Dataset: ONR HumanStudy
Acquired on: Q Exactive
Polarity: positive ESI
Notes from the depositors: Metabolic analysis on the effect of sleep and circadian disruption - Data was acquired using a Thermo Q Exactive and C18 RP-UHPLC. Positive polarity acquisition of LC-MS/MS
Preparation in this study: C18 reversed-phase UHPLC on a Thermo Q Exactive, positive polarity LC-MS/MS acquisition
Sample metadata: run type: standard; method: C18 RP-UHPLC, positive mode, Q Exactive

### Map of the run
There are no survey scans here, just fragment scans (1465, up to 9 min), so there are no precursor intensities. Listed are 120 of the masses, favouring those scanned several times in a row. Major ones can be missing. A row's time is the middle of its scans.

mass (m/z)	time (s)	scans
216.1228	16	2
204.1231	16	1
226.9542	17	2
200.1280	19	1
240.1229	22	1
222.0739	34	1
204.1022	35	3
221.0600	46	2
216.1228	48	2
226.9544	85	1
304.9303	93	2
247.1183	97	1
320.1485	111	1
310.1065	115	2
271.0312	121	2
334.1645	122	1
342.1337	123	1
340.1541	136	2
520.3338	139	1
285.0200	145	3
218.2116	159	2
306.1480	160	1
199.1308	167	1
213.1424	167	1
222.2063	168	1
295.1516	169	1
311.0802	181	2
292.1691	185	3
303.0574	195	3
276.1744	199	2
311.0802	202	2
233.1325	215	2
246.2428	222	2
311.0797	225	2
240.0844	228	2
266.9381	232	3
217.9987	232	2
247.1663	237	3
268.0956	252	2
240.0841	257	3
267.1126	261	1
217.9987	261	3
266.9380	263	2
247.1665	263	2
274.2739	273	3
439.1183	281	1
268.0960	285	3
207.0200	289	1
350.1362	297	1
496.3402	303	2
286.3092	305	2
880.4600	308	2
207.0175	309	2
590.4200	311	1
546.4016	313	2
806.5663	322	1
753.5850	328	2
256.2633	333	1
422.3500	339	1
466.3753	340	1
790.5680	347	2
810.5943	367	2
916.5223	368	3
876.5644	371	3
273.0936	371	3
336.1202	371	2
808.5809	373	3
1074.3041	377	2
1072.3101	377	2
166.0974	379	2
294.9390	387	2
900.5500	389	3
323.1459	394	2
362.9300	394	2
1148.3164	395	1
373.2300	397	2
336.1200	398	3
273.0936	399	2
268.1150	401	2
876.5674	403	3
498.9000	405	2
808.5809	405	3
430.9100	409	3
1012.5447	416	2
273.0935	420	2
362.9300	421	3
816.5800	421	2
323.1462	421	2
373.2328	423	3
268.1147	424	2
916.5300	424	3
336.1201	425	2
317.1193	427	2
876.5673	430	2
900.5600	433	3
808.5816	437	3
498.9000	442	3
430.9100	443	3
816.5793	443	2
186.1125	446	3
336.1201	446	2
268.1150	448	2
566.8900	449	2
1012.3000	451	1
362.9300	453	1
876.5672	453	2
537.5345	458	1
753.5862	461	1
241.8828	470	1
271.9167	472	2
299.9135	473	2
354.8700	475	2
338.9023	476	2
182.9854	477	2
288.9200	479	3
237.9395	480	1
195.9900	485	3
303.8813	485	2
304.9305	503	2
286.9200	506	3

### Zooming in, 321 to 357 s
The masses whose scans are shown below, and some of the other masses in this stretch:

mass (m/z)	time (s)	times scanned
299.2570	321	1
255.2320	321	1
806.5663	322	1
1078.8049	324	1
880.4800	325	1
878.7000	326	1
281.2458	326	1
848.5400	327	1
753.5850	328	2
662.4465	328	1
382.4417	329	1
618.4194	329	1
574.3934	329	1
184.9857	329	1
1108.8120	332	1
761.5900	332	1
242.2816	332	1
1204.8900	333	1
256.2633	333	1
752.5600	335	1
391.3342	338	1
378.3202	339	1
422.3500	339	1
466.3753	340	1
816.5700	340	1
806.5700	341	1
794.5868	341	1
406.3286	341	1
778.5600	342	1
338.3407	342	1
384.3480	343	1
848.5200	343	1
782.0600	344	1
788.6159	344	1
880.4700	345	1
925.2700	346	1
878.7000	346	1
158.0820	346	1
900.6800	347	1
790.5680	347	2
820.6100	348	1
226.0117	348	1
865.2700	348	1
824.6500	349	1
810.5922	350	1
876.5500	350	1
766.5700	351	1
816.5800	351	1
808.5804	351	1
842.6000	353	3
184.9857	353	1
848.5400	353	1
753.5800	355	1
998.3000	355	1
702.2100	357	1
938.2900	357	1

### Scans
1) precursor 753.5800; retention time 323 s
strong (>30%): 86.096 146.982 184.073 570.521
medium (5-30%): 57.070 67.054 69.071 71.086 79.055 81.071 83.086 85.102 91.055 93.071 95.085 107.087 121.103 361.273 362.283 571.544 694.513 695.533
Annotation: No formula scored well. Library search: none.

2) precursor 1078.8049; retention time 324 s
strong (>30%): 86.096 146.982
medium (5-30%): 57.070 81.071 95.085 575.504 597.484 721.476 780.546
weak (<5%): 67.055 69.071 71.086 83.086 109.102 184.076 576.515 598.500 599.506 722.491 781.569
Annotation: No formula scored well. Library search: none.

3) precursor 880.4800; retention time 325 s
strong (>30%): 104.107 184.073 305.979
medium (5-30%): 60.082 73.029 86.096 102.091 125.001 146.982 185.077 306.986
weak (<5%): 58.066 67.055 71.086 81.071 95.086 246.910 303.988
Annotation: No formula scored well. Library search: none.

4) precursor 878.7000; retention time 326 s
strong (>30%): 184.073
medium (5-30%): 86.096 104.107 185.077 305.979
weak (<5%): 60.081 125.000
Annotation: ether phosphatidylcholine; PC O-44:5; C52H96NO7P; [M+H]+. Sum composition; the individual chains are not resolved.
Annotated peaks: 86.096: C5H12N+; 104.107: C5H14NO+; 184.073: C5H15NO4P+

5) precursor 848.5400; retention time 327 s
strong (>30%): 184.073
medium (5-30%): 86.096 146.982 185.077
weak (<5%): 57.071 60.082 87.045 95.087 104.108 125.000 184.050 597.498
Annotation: Tentative composition C45H80NNaO10P+. Another ion of the same compound would help confirm this. (p = 0.79).
Annotated peaks: 86.096: C5H12N+; 146.982: C2H5NaO4P+

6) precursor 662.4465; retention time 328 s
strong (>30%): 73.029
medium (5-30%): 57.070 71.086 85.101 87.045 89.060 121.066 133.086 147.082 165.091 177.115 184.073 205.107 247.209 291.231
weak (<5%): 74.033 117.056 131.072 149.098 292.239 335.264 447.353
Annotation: Ion C34H64NO11+, likely [M+NH4]+ of C34H60O11; structure open. (p = 0.88). Class: Benzene and substituted derivatives.
Ranked candidates for C34H60O11 [M+NH4]+: CCCCCCCCCc1ccc(OCCOCCOCCOCCOCCOCCOCCOCCOCCOC=O)cc1 (in silico), p=0.14; CCCCCCCCCc1ccc(OCCOCCOCCOCCOCCOCCOCCOCCOCCC(=O)O)cc1, p=0.13; CCCCCCCCCc1ccc(OCCOCCOCCOCCOCCOCCOCCOCCOCC(=O)OC)cc1, p=0.05; none of these, p=0.68
Annotated peaks: 57.070: C4H9+; 71.086: C5H11+; 73.029: C3H5O2+; 85.101: C6H13+; 87.045: C4H7O2+; 89.060: C4H9O2+; 133.086: C6H13O3+; 165.091: C10H13O2+; 205.107: C9H17O5+; 291.231: C19H31O2+

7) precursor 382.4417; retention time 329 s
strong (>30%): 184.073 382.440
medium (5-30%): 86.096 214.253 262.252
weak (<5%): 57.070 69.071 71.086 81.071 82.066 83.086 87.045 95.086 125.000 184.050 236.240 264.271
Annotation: No formula scored well. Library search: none.

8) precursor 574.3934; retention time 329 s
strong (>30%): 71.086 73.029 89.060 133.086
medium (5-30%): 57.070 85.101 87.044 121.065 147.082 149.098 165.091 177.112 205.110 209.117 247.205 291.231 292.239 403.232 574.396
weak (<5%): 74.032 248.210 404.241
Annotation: Tentatively CCCCCCCCCc1ccc(OCCOCCOCCOCCOCCOCCOCCC(=O)O)cc1 or a related isomer (C30H52O9, [M+NH4]+). (p = 0.52).
Ranked candidates for C30H52O9 [M+NH4]+: CCCCCCCCCc1ccc(OCCOCCOCCOCCOCCOCCOCCC(=O)O)cc1, p=0.21; CCCCCCCCCc1ccc(OCCOCCOCCOCCOCCOCCOCCOC=O)cc1 (in silico), p=0.05; none of these, p=0.74
Annotated peaks: 57.070: C4H9+; 71.086: C5H11+; 73.029: C3H5O2+; 85.101: C6H13+; 87.044: C4H7O2+; 89.060: C4H9O2+; 121.065: C8H9O+; 133.086: C6H13O3+; 165.091: C10H13O2+; 177.112: C8H17O4+; 209.117: C12H17O3+; 247.205: C17H27O+; 291.231: C19H31O2+; 403.232: C20H35O8+ (loss of C10H21NO); 574.396: C30H56NO9+ (precursor)

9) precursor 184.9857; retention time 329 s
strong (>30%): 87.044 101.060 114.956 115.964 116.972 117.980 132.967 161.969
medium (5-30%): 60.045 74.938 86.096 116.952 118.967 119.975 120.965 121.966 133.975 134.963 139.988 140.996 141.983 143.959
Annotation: Likely inorganic or metal-containing ion. (p = 0.80)

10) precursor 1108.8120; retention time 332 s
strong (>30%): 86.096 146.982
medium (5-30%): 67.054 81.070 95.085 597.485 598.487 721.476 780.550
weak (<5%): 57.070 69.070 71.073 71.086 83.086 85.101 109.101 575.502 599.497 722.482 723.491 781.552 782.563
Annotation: No formula scored well. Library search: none.

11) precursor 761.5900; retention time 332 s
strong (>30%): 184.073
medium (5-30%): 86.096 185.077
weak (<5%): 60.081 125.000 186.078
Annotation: Probably PC 34:1, C42H82NO8P, as [M+H]+. What was isolated is the M+1 isotope of that ion. (p = 0.87)

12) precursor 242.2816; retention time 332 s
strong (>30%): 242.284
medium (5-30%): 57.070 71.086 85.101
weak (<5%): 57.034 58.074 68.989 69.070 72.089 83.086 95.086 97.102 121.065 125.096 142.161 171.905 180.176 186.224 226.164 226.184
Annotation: No formula scored well. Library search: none.

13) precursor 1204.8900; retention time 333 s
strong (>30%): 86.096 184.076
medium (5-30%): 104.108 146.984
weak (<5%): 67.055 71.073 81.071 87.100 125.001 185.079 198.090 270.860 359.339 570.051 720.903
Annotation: No formula scored well. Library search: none.

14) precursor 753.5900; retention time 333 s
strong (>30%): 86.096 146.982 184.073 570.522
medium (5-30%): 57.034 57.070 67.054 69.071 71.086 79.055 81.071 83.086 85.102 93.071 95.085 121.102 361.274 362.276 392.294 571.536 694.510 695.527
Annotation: Ion formula C41H83N2NaO6P+; adduct and structure open. (p = 0.95). Class: Sphingolipids. This scan alone may not settle the call.
Annotated peaks: 57.034: C3H5O+; 57.070: C4H9+; 67.054: C5H7+; 69.071: C5H9+; 71.086: C5H11+; 79.055: C6H7+; 81.071: C6H9+; 83.086: C6H11+; 85.102: C6H13+; 86.096: C5H12N+; 93.071: C7H9+; 95.085: C7H11+; 146.982: C2H5NaO4P+; 694.510: C38H74NNaO6P+ (loss of C3H9N)

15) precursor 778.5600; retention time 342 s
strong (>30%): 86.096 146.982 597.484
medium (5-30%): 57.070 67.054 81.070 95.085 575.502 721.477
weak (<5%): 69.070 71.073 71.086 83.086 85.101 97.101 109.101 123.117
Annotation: No formula scored well. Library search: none.

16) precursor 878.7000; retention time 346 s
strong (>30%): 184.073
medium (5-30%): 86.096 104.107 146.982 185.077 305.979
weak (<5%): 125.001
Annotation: Lipid PC O-44:5 (C52H96NO7P, [M+H]+); chains and positions are not fixed. (p = 0.96).
Annotated peaks: 86.096: C5H12N+; 104.107: C5H14NO+; 184.073: C5H15NO4P+

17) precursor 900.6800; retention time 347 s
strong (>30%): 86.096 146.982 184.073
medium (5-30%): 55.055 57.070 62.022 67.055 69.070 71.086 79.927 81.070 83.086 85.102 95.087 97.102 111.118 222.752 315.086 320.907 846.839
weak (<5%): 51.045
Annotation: Appears at about the same time as scan 16, and together they fit one molecule, C52H96NO7P, as [M+H]+ there and [M+Na]+ here. Lipid PC O-44:5 (C52H96NO7P, [M+Na]+); chains and positions are not fixed. Another ion of the same compound would help confirm this. (p = 0.91).
Annotated peaks: 55.055: C4H7+; 57.070: C4H9+; 67.055: C5H7+; 69.070: C5H9+; 71.086: C5H11+; 81.070: C6H9+; 83.086: C6H11+; 86.096: C5H12N+; 97.102: C7H13+; 146.982: C2H5NaO4P+

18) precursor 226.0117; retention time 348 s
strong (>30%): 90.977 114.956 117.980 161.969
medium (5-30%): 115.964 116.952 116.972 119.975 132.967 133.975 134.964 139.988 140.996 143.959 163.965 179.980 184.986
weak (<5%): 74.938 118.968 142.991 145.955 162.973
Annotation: Likely inorganic or metal-containing ion. (p = 0.80)

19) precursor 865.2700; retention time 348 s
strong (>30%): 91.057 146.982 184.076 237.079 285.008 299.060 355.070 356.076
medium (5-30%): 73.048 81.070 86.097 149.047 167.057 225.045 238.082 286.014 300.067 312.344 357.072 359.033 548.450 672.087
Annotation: Likely siloxane background ion. (p = 0.95)

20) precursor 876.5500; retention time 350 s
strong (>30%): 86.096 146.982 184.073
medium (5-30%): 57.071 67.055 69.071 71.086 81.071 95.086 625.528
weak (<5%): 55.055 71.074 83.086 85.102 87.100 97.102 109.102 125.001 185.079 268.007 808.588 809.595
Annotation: No formula scored well. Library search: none.

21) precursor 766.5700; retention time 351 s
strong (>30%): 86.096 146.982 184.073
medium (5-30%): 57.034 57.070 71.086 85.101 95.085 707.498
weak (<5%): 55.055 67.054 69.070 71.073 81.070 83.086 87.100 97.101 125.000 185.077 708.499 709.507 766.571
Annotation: Tentative composition C44H81NO7P+. (p = 0.79). Class: Glycerophospholipids.
Annotated peaks: 57.034: C3H5O+; 57.070: C4H9+; 69.070: C5H9+; 71.086: C5H11+; 81.070: C6H9+; 83.086: C6H11+; 85.101: C6H13+; 86.096: C5H12N+; 95.085: C7H11+; 97.101: C7H13+; 125.000: C2H6O4P+; 184.073: C5H15NO4P+; 707.498: C41H72O7P+ (loss of C3H9N); 766.571: C44H81NO7P+ (precursor)

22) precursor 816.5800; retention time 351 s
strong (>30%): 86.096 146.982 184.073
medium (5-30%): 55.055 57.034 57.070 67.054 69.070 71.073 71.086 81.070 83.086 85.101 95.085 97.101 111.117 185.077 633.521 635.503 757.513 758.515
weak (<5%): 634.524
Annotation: No formula scored well. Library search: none.

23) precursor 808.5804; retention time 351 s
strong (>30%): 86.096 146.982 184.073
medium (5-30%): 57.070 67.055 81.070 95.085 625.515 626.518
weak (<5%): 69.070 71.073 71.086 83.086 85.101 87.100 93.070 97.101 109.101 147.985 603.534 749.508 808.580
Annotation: Ion C44H84NNaO8P+, likely [M+Na]+ of C44H84NO8P; structure open. (p = 0.74). Class: Glycerophospholipids.
Annotated peaks: 57.070: C4H9+; 67.055: C5H7+; 71.086: C5H11+; 81.070: C6H9+; 86.096: C5H12N+; 95.085: C7H11+; 109.101: C8H13+; 146.982: C2H5NaO4P+; 749.508: C41H75NaO8P+ (loss of C3H9N); 808.580: C44H84NNaO8P+ (precursor)

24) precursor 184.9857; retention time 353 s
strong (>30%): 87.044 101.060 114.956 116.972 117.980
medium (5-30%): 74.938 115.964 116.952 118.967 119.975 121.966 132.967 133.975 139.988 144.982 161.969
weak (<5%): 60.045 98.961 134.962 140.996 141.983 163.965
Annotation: Likely inorganic or metal-containing ion. (p = 0.80)

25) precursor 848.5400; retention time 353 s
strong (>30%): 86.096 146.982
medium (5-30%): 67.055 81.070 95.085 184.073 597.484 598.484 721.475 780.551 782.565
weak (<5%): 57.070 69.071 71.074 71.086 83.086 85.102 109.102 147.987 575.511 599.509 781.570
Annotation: Tentative composition C45H80NNaO10P+. Another ion of the same compound would help confirm this. (p = 0.86).
Annotated peaks: 57.070: C4H9+; 67.055: C5H7+; 71.086: C5H11+; 81.070: C6H9+; 86.096: C5H12N+; 95.085: C7H11+; 146.982: C2H5NaO4P+; 598.484: C38H64NO4+; 721.475: C39H71NaO8P+ (loss of C6H9NO2)

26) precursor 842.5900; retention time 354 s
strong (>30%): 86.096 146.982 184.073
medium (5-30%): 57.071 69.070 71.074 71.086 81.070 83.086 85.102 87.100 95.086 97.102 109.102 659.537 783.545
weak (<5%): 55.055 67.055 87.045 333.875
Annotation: Tentative composition C46H85NO10P+. (p = 0.57).
Annotated peaks: 55.055: C4H7+; 57.071: C4H9+; 67.055: C5H7+; 69.070: C5H9+; 71.086: C5H11+; 81.070: C6H9+; 83.086: C6H11+; 85.102: C6H13+; 86.096: C5H12N+; 95.086: C7H11+; 97.102: C7H13+; 109.102: C8H13+; 184.073: C5H15NO4P+

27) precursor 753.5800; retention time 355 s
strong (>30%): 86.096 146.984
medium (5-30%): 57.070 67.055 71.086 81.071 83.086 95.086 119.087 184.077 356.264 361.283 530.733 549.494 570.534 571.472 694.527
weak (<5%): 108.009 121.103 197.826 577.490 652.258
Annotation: No formula scored well. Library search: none.

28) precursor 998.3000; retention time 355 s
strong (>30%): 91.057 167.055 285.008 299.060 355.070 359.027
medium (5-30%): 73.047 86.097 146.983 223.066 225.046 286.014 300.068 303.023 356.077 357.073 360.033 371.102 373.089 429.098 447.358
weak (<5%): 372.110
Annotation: Likely siloxane background ion. (p = 0.95)

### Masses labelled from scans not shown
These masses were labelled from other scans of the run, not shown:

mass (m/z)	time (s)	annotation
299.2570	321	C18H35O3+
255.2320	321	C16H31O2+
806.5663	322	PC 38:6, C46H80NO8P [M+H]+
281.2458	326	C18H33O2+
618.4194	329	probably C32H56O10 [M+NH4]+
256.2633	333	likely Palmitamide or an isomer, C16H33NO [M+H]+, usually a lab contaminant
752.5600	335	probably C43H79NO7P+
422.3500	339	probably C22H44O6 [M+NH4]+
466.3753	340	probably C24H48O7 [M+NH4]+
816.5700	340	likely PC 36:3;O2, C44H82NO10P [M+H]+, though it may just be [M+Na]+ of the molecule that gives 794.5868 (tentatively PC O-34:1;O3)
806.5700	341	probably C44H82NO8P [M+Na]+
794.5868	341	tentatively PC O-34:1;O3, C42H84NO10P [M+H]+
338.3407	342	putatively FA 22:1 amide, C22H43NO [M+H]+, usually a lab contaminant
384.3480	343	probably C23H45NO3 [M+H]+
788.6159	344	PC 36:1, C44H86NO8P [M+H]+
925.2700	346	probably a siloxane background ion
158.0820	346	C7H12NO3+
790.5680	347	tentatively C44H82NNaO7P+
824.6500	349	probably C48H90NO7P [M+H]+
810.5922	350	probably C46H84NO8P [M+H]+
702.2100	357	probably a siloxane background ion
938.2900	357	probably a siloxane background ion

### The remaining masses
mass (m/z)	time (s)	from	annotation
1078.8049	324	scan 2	unknown
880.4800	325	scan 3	unknown
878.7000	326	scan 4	PC O-44:5, C52H96NO7P [M+H]+
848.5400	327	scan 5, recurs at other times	tentatively C45H80NNaO10P+ (perhaps background, or a peak's tail)
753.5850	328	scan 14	probably C41H83N2NaO6P+
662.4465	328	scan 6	probably C34H60O11 [M+NH4]+
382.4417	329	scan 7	unknown
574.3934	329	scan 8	tentatively CCCCCCCCCc1ccc(OCCOCCOCCOCCOCCOCCOCCC(=O)O)cc1 or an isomer, C30H52O9 [M+NH4]+, usually a lab contaminant
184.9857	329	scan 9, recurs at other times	probably an inorganic or metal-containing ion (perhaps background, or a peak's tail)
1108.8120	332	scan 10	unknown
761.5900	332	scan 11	perhaps an isotope peak of C42H83NO8P+
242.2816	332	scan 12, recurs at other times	unknown (perhaps background, or a peak's tail)
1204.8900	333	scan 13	unknown
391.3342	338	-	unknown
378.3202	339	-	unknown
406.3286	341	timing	probably [M+Na]+ of the molecule that gives 384.3480 (C23H45NO3)
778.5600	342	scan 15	unknown
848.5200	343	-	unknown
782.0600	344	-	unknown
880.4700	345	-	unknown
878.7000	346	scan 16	PC O-44:5, C52H96NO7P [M+H]+
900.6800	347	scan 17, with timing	probably [M+Na]+ of the molecule that gives 878.7000 (PC O-44:5)
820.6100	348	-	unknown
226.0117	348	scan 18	probably an inorganic or metal-containing ion
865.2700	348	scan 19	probably a siloxane background ion
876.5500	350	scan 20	unknown
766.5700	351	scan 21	tentatively C44H81NO7P+
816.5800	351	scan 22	unknown
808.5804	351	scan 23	probably C44H84NO8P [M+Na]+
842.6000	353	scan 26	tentatively C46H85NO10P+
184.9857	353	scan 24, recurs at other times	probably an inorganic or metal-containing ion (perhaps background, or a peak's tail)
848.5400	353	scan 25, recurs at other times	tentatively C45H80NNaO10P+ (perhaps background, or a peak's tail)
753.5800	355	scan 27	unknown
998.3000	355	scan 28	probably a siloxane background ion

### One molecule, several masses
- At 343 s, 2 masses probably come from one molecule, C23H45NO3: 384.3480 [M+H]+ and 406.3286 [M+Na]+.
- At 346 s, 2 masses probably come from one molecule, PC O-44:5 (C52H96NO7P): 878.7000 [M+H]+ and 900.6800 [M+Na]+.